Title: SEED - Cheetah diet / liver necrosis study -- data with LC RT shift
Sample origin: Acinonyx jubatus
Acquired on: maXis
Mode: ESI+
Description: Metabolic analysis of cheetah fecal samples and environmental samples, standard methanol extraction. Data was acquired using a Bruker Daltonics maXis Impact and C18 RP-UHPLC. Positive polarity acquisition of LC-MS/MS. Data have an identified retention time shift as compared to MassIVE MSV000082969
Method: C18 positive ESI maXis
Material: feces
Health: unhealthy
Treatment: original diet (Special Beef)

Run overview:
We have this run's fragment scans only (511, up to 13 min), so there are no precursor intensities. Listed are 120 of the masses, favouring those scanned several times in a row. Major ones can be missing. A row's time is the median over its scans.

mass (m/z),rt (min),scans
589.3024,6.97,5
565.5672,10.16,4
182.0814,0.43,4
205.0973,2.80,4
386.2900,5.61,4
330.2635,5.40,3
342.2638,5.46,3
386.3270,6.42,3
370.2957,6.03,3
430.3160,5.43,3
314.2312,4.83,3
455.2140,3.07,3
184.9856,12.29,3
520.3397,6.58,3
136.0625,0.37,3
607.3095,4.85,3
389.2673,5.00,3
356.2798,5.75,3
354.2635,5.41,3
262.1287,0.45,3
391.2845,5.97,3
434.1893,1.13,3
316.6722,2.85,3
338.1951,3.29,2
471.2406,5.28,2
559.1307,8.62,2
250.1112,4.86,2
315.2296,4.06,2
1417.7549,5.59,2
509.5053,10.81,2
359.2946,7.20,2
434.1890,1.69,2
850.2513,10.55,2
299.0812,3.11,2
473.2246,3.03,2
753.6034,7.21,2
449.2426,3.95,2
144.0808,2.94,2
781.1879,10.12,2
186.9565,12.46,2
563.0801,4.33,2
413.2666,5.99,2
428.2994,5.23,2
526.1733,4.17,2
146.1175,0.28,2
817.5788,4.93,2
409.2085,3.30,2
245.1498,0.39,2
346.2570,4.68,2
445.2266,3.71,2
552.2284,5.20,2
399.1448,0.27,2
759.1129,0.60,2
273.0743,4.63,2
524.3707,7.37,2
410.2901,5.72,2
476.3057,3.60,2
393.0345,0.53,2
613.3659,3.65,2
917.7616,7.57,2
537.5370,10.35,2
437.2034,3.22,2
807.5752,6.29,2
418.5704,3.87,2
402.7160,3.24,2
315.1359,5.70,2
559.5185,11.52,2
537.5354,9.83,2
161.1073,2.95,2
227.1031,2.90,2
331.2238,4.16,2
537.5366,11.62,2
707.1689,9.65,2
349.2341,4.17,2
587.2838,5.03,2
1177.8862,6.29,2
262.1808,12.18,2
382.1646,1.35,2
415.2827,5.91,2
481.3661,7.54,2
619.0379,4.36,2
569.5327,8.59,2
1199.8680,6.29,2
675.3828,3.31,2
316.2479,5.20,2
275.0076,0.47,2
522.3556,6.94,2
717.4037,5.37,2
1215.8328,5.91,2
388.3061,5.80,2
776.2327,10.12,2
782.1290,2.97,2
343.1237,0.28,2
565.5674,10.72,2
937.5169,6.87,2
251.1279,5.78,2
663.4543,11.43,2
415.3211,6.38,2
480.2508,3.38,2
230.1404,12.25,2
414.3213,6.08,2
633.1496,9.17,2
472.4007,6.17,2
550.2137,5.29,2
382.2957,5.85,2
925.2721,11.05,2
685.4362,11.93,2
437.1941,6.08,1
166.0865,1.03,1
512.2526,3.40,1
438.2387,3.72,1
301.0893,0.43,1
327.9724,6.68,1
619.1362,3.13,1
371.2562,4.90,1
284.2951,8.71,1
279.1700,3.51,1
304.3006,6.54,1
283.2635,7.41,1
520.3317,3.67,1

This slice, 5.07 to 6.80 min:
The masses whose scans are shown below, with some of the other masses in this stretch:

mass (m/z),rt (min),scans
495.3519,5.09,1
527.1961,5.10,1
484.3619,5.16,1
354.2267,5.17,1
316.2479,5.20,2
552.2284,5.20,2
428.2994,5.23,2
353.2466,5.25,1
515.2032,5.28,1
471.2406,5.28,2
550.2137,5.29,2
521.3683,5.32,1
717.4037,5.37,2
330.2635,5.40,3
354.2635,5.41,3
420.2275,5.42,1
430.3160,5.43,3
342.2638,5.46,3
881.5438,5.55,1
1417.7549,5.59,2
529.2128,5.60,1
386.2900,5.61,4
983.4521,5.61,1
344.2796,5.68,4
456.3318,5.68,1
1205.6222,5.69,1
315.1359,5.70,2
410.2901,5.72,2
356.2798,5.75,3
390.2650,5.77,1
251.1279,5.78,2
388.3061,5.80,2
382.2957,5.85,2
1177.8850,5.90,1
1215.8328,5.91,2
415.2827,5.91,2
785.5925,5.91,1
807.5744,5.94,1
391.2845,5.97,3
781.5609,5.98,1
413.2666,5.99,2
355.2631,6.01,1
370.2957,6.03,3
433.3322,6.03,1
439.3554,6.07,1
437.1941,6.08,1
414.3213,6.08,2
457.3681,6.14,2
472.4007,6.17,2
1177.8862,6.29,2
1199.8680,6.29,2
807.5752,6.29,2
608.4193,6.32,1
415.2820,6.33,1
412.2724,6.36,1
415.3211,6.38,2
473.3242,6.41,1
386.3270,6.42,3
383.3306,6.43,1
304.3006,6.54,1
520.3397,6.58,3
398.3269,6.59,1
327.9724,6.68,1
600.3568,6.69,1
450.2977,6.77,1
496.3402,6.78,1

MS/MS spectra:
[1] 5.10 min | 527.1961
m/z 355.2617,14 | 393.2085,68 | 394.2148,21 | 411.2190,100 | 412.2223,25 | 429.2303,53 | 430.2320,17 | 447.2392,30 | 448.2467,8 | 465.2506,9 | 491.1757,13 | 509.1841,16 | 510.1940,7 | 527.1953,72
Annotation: Precursor loses H2O to 509.1841, 2 H2O to 491.1757, SO3 to 447.2392.

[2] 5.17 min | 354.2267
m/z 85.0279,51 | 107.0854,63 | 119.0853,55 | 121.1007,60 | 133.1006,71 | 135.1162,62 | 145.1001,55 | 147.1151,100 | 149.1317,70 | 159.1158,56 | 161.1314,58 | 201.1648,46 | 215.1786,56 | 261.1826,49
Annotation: Tentative composition C19H32NO5+. Confidence 0.75. Class: Fatty Acyls. This scan alone may not settle the call.
Fragment ions:
m/z 85.0279 C4H5O2+
m/z 107.0854 C8H11+
m/z 119.0853 C9H11+
m/z 121.1007 C9H13+
m/z 133.1006 C10H13+
m/z 135.1162 C10H15+
m/z 149.1317 C11H17+
m/z 159.1158 C12H15+
m/z 161.1314 C12H17+
m/z 215.1786 C16H23+

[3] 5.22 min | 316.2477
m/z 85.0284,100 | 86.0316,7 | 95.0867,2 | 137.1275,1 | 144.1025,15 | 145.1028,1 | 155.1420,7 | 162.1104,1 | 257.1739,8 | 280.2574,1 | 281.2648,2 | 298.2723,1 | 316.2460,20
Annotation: Level 3: CAR 10:0 | C17H33NO4 | [M+H]+.
Fragment ions:
m/z 85.0284 C4H5O2+
m/z 144.1025 C7H14NO2+
m/z 257.1739 C14H25O4+ (C3H9N lost)
m/z 316.2460 C17H34NO4+ (precursor)

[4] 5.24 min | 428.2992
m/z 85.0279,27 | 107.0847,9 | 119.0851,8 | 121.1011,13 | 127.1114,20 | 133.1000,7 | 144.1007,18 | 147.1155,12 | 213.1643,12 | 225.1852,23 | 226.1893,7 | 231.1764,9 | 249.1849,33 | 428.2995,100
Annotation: CAR 16:2;O2, C23H41NO6, [M+H]+; acylcarnitine by its class-specific fragments.
Fragment ions:
m/z 85.0279 C4H5O2+
m/z 107.0847 C8H11+
m/z 119.0851 C9H11+
m/z 121.1011 C9H13+
m/z 127.1114 C8H15O+
m/z 213.1643 C16H21+
m/z 225.1852 C14H25O2+
m/z 249.1849 C16H25O2+
m/z 428.2995 C23H42NO6+ (precursor)

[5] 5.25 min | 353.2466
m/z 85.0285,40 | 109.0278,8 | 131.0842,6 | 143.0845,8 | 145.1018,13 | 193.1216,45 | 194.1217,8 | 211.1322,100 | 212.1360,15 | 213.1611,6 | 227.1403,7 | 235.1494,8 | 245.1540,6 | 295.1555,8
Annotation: Ion formula C24H33O2+; adduct and structure open. This scan alone may not settle the call. Some main peaks are unassigned, so the spectrum may be mixed.

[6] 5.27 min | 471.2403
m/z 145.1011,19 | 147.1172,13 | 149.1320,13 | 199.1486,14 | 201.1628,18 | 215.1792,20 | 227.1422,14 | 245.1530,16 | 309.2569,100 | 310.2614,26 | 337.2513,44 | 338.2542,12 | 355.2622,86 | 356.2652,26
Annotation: C24H39O7S+; most likely C24H38O7S as [M+H]+. No structure assigned. Confidence 0.85. Class: Steroids and steroid derivatives.
Chance of each structure for C24H38O7S [M+H]+:
CC(CCC(=O)O)C1CCC2C3CCC4CC(OS(=O)(=O)O)CCC4(C)C3CC(=O)C12C (in silico), p=13%
not listed, p=87%
Fragment ions:
m/z 145.1011 C11H13+
m/z 147.1172 C11H15+
m/z 149.1320 C11H17+
m/z 199.1486 C15H19+
m/z 201.1628 C15H21+
m/z 215.1792 C16H23+
m/z 227.1422 C16H19O+
m/z 245.1530 C16H21O2+
m/z 309.2569 C23H33+

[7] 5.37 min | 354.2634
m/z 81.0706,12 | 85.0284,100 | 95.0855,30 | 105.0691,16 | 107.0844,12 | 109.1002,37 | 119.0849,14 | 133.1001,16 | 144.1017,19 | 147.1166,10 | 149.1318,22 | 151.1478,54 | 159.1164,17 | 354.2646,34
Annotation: Level 3: CAR 13:2 | C20H35NO4 | [M+H]+.
Fragment ions:
m/z 81.0706 C6H9+
m/z 85.0284 C4H5O2+
m/z 95.0855 C7H11+
m/z 105.0691 C8H9+
m/z 109.1002 C8H13+
m/z 119.0849 C9H11+
m/z 144.1017 C7H14NO2+
m/z 147.1166 C11H15+
m/z 149.1318 C11H17+
m/z 151.1478 C11H19+
m/z 159.1164 C12H15+
m/z 354.2646 C20H36NO4+ (precursor)

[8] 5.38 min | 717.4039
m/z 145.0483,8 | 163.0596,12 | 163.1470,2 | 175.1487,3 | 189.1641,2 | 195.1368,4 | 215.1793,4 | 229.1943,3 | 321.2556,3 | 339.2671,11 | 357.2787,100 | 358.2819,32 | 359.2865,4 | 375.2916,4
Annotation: Ion formula C36H61O14+; adduct and structure open. Confidence 0.98. Class: Steroids and steroid derivatives.
Fragment ions:
m/z 163.0596 C6H11O5+
m/z 215.1793 C16H23+
m/z 339.2671 C24H35O+
m/z 357.2787 C24H37O2+

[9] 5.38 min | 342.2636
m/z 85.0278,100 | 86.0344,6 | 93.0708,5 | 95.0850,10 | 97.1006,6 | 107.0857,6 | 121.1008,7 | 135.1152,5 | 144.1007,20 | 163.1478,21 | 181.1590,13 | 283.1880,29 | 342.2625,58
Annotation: Ion formula C19H36NO4+; adduct and structure open. Confidence 1.00. Class: Fatty Acyls.
Fragment ions:
m/z 85.0278 C4H5O2+
m/z 93.0708 C7H9+
m/z 95.0850 C7H11+
m/z 97.1006 C7H13+
m/z 107.0857 C8H11+
m/z 121.1008 C9H13+
m/z 163.1478 C12H19+
m/z 181.1590 C12H21O+
m/z 342.2625 C19H36NO4+ (precursor)

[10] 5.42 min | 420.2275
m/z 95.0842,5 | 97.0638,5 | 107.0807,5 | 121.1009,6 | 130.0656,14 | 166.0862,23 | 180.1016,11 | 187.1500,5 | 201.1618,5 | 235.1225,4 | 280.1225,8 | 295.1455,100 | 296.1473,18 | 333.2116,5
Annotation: Tentative composition C25H30N3O3+. This ion alone may not settle the call.

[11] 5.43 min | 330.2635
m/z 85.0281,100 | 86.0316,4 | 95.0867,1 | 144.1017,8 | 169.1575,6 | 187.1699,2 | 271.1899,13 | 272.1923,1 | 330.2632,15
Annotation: [M+H]+ of CAR 11:0, C18H35NO4 (rule-based lipid annotation).
Fragment ions:
m/z 85.0281 C4H5O2+
m/z 144.1017 C7H14NO2+
m/z 271.1899 C15H27O4+ (C3H9N lost)
m/z 330.2632 C18H36NO4+ (precursor)

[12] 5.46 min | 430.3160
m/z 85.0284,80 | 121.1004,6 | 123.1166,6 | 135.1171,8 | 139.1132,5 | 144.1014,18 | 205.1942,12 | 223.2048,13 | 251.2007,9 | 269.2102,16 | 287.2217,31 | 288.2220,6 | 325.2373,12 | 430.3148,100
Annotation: acylcarnitine; CAR 16:1;O2; C23H43NO6; [M+H]+. The places of the oxygens and of any double bond are not determined.
Fragment ions:
m/z 85.0284 C4H5O2+
m/z 121.1004 C9H13+
m/z 123.1166 C9H15+
m/z 135.1171 C10H15+
m/z 144.1014 C7H14NO2+
m/z 205.1942 C15H25+
m/z 223.2048 C15H27O+
m/z 251.2007 C16H27O2+
m/z 269.2102 C16H29O3+
m/z 287.2217 C16H31O4+
m/z 325.2373 C19H33O4+
m/z 430.3148 C23H44NO6+ (precursor)

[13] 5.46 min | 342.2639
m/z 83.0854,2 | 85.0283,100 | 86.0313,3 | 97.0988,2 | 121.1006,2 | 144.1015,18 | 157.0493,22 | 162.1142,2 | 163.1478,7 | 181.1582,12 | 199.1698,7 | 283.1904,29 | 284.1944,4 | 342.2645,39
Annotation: acylcarnitine; CAR 12:1; C19H35NO4; [M+H]+.
Fragment ions:
m/z 85.0283 C4H5O2+
m/z 144.1015 C7H14NO2+
m/z 157.0493 C7H9O4+
m/z 163.1478 C12H19+
m/z 181.1582 C12H21O+
m/z 199.1698 C12H23O2+
m/z 283.1904 C16H27O4+ (C3H9N lost)
m/z 342.2645 C19H36NO4+ (precursor)

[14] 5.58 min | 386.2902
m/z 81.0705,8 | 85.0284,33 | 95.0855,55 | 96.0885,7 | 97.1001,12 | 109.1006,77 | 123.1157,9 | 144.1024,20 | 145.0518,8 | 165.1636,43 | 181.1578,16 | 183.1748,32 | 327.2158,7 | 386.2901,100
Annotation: Fragments are those of a acylcarnitine. Mass fits CAR 14:1;O, C21H39NO5, as [M+H]+.
Fragment ions:
m/z 81.0705 C6H9+
m/z 85.0284 C4H5O2+
m/z 95.0855 C7H11+
m/z 109.1006 C8H13+
m/z 144.1024 C7H14NO2+
m/z 165.1636 C12H21+
m/z 181.1578 C12H21O+
m/z 183.1748 C12H23O+
m/z 327.2158 C18H31O5+ (C3H9N lost)
m/z 386.2901 C21H40NO5+ (precursor)

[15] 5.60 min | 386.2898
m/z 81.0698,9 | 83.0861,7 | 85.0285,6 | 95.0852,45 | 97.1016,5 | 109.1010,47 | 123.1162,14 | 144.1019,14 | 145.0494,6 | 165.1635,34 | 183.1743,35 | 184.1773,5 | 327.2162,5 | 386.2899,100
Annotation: C21H40NO5+; most likely C21H39NO5 as [M+H]+. No structure assigned. Confidence 0.85.
Fragment ions:
m/z 81.0698 C6H9+
m/z 83.0861 C6H11+
m/z 85.0285 C4H5O2+
m/z 95.0852 C7H11+
m/z 97.1016 C7H13+
m/z 109.1010 C8H13+
m/z 123.1162 C9H15+
m/z 144.1019 C7H14NO2+
m/z 145.0494 C6H9O4+
m/z 165.1635 C12H21+
m/z 183.1743 C12H23O+
m/z 327.2162 C18H31O5+ (C3H9N lost)
m/z 386.2899 C21H40NO5+ (precursor)

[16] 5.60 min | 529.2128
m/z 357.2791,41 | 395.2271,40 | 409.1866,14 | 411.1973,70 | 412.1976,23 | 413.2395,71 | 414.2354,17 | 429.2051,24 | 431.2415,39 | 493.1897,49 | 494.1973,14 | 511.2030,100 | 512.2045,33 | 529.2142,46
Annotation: Precursor loses H2O to 511.2030.

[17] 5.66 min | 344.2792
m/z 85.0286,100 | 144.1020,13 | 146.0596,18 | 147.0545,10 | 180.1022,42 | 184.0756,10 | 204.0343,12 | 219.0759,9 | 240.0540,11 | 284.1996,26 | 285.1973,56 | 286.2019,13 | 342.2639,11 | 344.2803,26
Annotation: Ion formula C19H38NO4+; adduct and structure open.

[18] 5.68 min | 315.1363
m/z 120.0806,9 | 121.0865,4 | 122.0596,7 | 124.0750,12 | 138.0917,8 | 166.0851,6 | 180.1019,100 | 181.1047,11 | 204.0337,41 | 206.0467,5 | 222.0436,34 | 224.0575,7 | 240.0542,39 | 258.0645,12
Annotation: Low-mass fragments fit 138.0917 C8H12NO+, 120.0806 C8H10N+.

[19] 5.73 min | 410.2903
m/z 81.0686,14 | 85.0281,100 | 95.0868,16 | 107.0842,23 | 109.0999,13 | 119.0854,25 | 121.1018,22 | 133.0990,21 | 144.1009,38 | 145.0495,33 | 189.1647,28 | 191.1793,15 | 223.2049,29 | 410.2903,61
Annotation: acylcarnitine; CAR 16:3;O; C23H39NO5; [M+H]+.
Fragment ions:
m/z 85.0281 C4H5O2+
m/z 119.0854 C9H11+
m/z 121.1018 C9H13+
m/z 144.1009 C7H14NO2+
m/z 145.0495 C6H9O4+
m/z 189.1647 C14H21+
m/z 191.1793 C14H23+
m/z 223.2049 C15H27O+
m/z 410.2903 C23H40NO5+ (precursor)

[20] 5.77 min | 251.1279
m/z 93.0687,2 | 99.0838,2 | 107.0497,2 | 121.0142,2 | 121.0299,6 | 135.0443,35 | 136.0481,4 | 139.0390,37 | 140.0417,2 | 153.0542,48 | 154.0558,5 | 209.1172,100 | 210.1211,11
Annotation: C14H19O4+; most likely C14H18O4 as [M+H]+. No structure assigned. Confidence 0.79.
Fragment ions:
m/z 135.0443 C8H7O2+
m/z 139.0390 C7H7O3+
m/z 153.0542 C8H9O3+ (C6H10O lost)
m/z 209.1172 C12H17O3+ (C2H2O lost)

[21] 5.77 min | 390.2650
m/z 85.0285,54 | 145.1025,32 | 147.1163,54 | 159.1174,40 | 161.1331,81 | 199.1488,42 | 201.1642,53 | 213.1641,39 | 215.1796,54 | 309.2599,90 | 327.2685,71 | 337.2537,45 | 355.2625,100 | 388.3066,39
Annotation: Low-mass fragments fit 159.1174 C12H15+, 147.1163 C11H15+, 85.0285 C4H5O2+.

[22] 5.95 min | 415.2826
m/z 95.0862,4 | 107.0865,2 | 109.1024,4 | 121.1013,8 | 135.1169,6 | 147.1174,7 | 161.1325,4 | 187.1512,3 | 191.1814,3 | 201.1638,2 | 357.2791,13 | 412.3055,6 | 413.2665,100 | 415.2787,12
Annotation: Ion formula C24H40NaO4+; adduct and structure open.

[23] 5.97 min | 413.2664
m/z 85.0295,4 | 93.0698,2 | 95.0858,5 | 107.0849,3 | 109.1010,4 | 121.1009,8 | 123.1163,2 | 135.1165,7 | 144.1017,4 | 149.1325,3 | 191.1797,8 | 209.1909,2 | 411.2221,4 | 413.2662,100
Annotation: Tentatively 12-Ketolithocholic acid, CC(CCC(=O)O)C1CCC2C3CCC4CC(O)CCC4(C)C3CC(=O)C12C or a related isomer (C24H38O4, [M+Na]+). Confidence 0.65. Class: Steroids and steroid derivatives.
Chance of each structure for C24H38O4 [M+Na]+:
12-Ketolithocholic acid, CC(CCC(=O)O)C1CCC2C3CCC4CC(O)CCC4(C)C3CC(=O)C12C, p=46%
CC(CCC(=O)O)C1CCC2C3CC(=O)C4CC(O)CCC4(C)C3CCC12C, p=6%
3a,7k-chenodeoxy-cholic-acid, CC(CCC(=O)O)C1CCC2C3C(=O)CC4CC(O)CCC4(C)C3CCC12C, p=5%
7beta-Hydroxy-12-oxo-5beta-cholan-24-oic Acid, CC(CCC(=O)O)C1CCC2C3C(O)CC4CCCCC4(C)C3CC(=O)C12C, p=4%
3beta-Hydroxy-11-oxo-5beta-cholan-24-oic Acid, CC(CCC(=O)O)C1CCC2C3CCC4CC(O)CCC4(C)C3C(=O)CC12C, p=4%
not listed, p=35%
Fragment ions:
m/z 93.0698 C7H9+
m/z 95.0858 C7H11+
m/z 107.0849 C8H11+
m/z 109.1010 C8H13+
m/z 121.1009 C9H13+
m/z 123.1163 C9H15+
m/z 135.1165 C10H15+
m/z 149.1325 C11H17+
m/z 191.1797 C14H23+
m/z 413.2662 C24H38NaO4+ (precursor)

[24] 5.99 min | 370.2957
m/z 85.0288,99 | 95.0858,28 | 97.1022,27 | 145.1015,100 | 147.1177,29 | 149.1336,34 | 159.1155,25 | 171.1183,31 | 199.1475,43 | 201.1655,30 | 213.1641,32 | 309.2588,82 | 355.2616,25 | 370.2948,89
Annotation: Ion formula C21H40NO4+; adduct and structure open. This scan alone may not settle the call.

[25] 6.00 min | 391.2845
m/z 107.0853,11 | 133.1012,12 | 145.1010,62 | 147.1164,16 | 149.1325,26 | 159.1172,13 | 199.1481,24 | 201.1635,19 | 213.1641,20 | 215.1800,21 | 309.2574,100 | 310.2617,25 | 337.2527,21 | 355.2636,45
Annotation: Comes out with scan 23, and together they fit one molecule, C24H38O4, as [M+Na]+ there and [M+H]+ here. Neutral formula C24H38O4 ([M+H]+); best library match 12-Ketolithocholic acid, SMILES CC(CCC(=O)O)C1CCC2C3CCC4CC(O)CCC4(C)C3CC(=O)C12C. Belongs to Lipids and lipid-like molecules > Steroids and steroid derivatives.
Fragment ions:
m/z 107.0853 C8H11+
m/z 133.1012 C10H13+
m/z 145.1010 C11H13+
m/z 147.1164 C11H15+
m/z 149.1325 C11H17+
m/z 159.1172 C12H15+
m/z 199.1481 C15H19+
m/z 201.1635 C15H21+
m/z 213.1641 C16H21+
m/z 215.1800 C16H23+
m/z 309.2574 C23H33+
m/z 337.2527 C24H33O+ (3 H2O lost)
m/z 355.2636 C24H35O2+ (2 H2O lost)

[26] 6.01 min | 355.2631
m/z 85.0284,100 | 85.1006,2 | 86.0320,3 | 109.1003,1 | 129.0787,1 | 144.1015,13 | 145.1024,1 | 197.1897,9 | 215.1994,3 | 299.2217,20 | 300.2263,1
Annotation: Ion formula C24H35O2+; adduct and structure open. This scan alone may not settle the call. Confidence 0.98.
Chance of each structure:
12-Ketolithocholic acid, CC(CCC(=O)O)C1CCC2C3CCC4CC(O)CCC4(C)C3CC(=O)C12C as [M+H-2H2O]+, p=43%
CC(C=CC(=O)O)C1CCC2C3CCC4CCCCC4(C)C3CC(=O)C12C as [M+H-H2O]+, p=8%
7beta-Hydroxy-12-oxo-5beta-cholan-24-oic Acid, CC(CCC(=O)O)C1CCC2C3C(O)CC4CCCCC4(C)C3CC(=O)C12C as [M+H-2H2O]+, p=5%
CC(CCC(=O)O)C1CCC2C3=CCC4C=CCCC4(C)C3C=CC21C as [M+H]+, p=3%
not listed, p=41%
Fragment ions:
m/z 85.0284 C4H5O2+
m/z 197.1897 C13H25O+

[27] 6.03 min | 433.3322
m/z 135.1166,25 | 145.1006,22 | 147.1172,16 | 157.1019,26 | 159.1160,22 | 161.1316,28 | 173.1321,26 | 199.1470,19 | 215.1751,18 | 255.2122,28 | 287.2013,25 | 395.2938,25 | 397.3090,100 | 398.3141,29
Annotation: Likely trihydroxycholestanoic acid, CC(CCCC(C)C1CCC2C3C(O)CC4CC(O)CCC4(C)C3CC(O)C12C)C(=O)O or a close isomer (C27H46O5, [M+H-H2O]+). Confidence 0.79. Class: Steroids and steroid derivatives.
Chance of each structure:
trihydroxycholestanoic acid, CC(CCCC(C)C1CCC2C3C(O)CC4CC(O)CCC4(C)C3CC(O)C12C)C(=O)O as [M+H-H2O]+, p=12%
3beta,7alpha-Dihydroxy-5-cholestenoate, CC(CCCC(C)C1CCC2C3C(O)C=C4CC(O)CCC4(C)C3CCC12C)C(=O)O as [M+H]+, p=4%
3beta,4beta-dihydroxycholest-5-en-26-oate, CC(CCCC(C)C1CCC2C3CC=C4C(O)C(O)CCC4(C)C3CCC12C)C(=O)O as [M+H]+, p=4%
not listed, p=80%
Fragment ions:
m/z 135.1166 C10H15+
m/z 145.1006 C11H13+
m/z 147.1172 C11H15+
m/z 157.1019 C12H13+
m/z 159.1160 C12H15+
m/z 161.1316 C12H17+
m/z 173.1321 C13H17+
m/z 287.2013 C19H27O2+
m/z 397.3090 C27H41O2+ (2 H2O lost)

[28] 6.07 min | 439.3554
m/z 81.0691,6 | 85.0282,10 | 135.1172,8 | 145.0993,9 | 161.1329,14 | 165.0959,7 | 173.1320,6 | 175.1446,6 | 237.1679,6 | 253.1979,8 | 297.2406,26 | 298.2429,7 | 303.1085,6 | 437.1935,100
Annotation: Tentative composition C30H47O2+. This scan alone may not settle the call. Some main peaks are unassigned, so the spectrum may be mixed.

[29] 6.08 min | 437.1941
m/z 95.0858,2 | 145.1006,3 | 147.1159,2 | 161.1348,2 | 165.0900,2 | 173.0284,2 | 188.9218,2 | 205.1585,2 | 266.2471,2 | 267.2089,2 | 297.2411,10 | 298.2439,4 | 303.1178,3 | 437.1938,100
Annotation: Tentative composition C24H30NaO6+. This scan alone may not settle the call.

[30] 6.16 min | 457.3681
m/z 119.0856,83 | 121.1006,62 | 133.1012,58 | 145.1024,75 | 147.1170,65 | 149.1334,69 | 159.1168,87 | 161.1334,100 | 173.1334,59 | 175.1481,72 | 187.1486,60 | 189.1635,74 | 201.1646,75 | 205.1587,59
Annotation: Ion formula C30H49O3+; adduct and structure open. This scan alone may not settle the call. Confidence 0.96.
Chance of each structure for C30H48O3 [M+H]+:
Katonic acid, CC1(C(=O)O)CCC2(C)CCC3(C)C(=CCC4C5(C)CCC(O)C(C)(C)C5CCC43C)C2C1, p=6%
Betulinic Acid, C=C(C)C1CCC2(C(=O)O)CCC3(C)C(CCC4C5(C)CCC(O)C(C)(C)C5CCC43C)C12, p=3%
Oleanolic acid, CC1(C)CCC2(C(=O)O)CCC3(C)C(=CCC4C5(C)CCC(O)C(C)(C)C5CCC43C)C2C1, p=3%
CC1CCC2(C=O)CCC3(C)C(=CCC4C5(C)CC(O)C(O)C(C)(C)C5CCC43C)C2C1C, p=3%
not listed, p=85%
Fragment ions:
m/z 119.0856 C9H11+
m/z 121.1006 C9H13+
m/z 133.1012 C10H13+
m/z 147.1170 C11H15+
m/z 149.1334 C11H17+
m/z 159.1168 C12H15+
m/z 161.1334 C12H17+
m/z 173.1334 C13H17+
m/z 175.1481 C13H19+
m/z 187.1486 C14H19+
m/z 189.1635 C14H21+
m/z 201.1646 C15H21+
m/z 205.1587 C14H21O+

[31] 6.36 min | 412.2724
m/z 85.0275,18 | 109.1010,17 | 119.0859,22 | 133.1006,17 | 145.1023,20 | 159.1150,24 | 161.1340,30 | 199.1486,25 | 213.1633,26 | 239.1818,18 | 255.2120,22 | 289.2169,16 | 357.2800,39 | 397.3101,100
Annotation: Low-mass fragments fit 133.1006 C10H13+, 119.0859 C9H11+, 109.1010 C8H13+.

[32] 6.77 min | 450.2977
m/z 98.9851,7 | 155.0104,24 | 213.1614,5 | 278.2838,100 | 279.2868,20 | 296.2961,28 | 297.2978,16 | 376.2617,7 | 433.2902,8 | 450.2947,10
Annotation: Tentative composition C22H45NO6P+. Confidence 0.77. Class: Glycerophospholipids.
Fragment ions:
m/z 155.0104 C3H8O5P+
m/z 278.2838 C19H36N+
m/z 376.2617 C19H39NO4P+ (C3H6O2 lost)
m/z 450.2947 C22H45NO6P+ (precursor)

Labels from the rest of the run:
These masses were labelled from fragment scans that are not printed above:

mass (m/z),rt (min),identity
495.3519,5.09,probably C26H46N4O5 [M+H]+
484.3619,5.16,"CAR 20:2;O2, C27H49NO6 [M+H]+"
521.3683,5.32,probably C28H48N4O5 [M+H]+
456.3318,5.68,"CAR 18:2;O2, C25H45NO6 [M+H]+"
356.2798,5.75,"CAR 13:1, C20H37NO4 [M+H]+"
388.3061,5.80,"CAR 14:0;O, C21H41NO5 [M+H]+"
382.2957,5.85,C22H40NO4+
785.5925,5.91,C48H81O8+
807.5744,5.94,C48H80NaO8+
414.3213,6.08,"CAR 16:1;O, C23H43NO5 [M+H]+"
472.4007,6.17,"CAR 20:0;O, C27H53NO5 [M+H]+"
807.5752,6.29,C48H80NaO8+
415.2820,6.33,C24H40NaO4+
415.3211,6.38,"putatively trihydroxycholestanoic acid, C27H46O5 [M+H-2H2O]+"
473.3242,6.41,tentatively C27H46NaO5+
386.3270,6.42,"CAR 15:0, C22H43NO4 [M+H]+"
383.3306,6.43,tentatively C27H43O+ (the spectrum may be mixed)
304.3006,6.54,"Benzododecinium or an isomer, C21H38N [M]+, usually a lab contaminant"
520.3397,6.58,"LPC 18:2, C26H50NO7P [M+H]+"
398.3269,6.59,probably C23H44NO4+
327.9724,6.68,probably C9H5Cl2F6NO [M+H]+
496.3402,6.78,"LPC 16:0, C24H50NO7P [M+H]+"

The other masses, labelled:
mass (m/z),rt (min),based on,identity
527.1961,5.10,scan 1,not assigned
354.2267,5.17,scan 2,tentatively C19H32NO5+
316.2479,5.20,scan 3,"CAR 10:0, C17H33NO4 [M+H]+"
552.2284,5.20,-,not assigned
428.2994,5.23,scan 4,"CAR 16:2;O2, C23H41NO6 [M+H]+"
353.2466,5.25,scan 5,probably C24H33O2+ (the spectrum may be mixed)
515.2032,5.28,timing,probably [M+2Na-H]+ of the molecule that gives 471.2406 (C24H38O7S)
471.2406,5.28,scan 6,probably C24H38O7S [M+H]+
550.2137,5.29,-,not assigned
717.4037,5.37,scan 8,C36H61O14+
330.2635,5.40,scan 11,"CAR 11:0, C18H35NO4 [M+H]+"
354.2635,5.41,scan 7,"CAR 13:2, C20H35NO4 [M+H]+"
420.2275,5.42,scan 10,tentatively C25H30N3O3+
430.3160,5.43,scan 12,"CAR 16:1;O2, C23H43NO6 [M+H]+"
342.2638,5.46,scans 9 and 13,"CAR 12:1, C19H35NO4 [M+H]+"
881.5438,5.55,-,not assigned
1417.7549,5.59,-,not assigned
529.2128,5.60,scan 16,not assigned
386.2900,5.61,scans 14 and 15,"CAR 14:1;O, C21H39NO5 [M+H]+"
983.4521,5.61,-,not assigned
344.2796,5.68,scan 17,probably C19H38NO4+
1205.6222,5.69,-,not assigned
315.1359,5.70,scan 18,not assigned
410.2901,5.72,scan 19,"CAR 16:3;O, C23H39NO5 [M+H]+"
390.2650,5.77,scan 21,not assigned
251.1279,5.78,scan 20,probably C14H18O4 [M+H]+
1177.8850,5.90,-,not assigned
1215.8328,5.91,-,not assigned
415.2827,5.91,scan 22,probably C24H40NaO4+
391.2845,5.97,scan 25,"putatively 12-Ketolithocholic acid, C24H38O4 [M+H]+"
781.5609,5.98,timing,probably [2M+H]+ of the molecule that gives 391.2845 (putatively 12-Ketolithocholic acid)
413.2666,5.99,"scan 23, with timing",probably [M+Na]+ of the molecule that gives 391.2845 (putatively 12-Ketolithocholic acid)
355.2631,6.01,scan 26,probably C24H35O2+
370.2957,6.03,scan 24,probably C21H40NO4+
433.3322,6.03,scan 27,"likely trihydroxycholestanoic acid or an isomer, C27H46O5 [M+H-H2O]+"
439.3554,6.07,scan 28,tentatively C30H47O2+ (the spectrum may be mixed)
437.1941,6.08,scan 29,tentatively C24H30NaO6+
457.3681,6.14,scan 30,probably C30H49O3+
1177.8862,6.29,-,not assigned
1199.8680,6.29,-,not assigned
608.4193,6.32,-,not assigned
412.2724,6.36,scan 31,not assigned
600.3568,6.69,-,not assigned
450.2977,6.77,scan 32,tentatively C22H45NO6P+

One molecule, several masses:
- At 5.28 min, 2 masses probably come from one molecule, C24H38O7S: 471.2406 [M+H]+ and 515.2032 [M+2Na-H]+.
- At 5.97 min, 3 masses probably come from one molecule, putatively 12-Ketolithocholic acid (C24H38O4): 391.2845 [M+H]+, 413.2666 [M+Na]+ and 781.5609 [2M+H]+.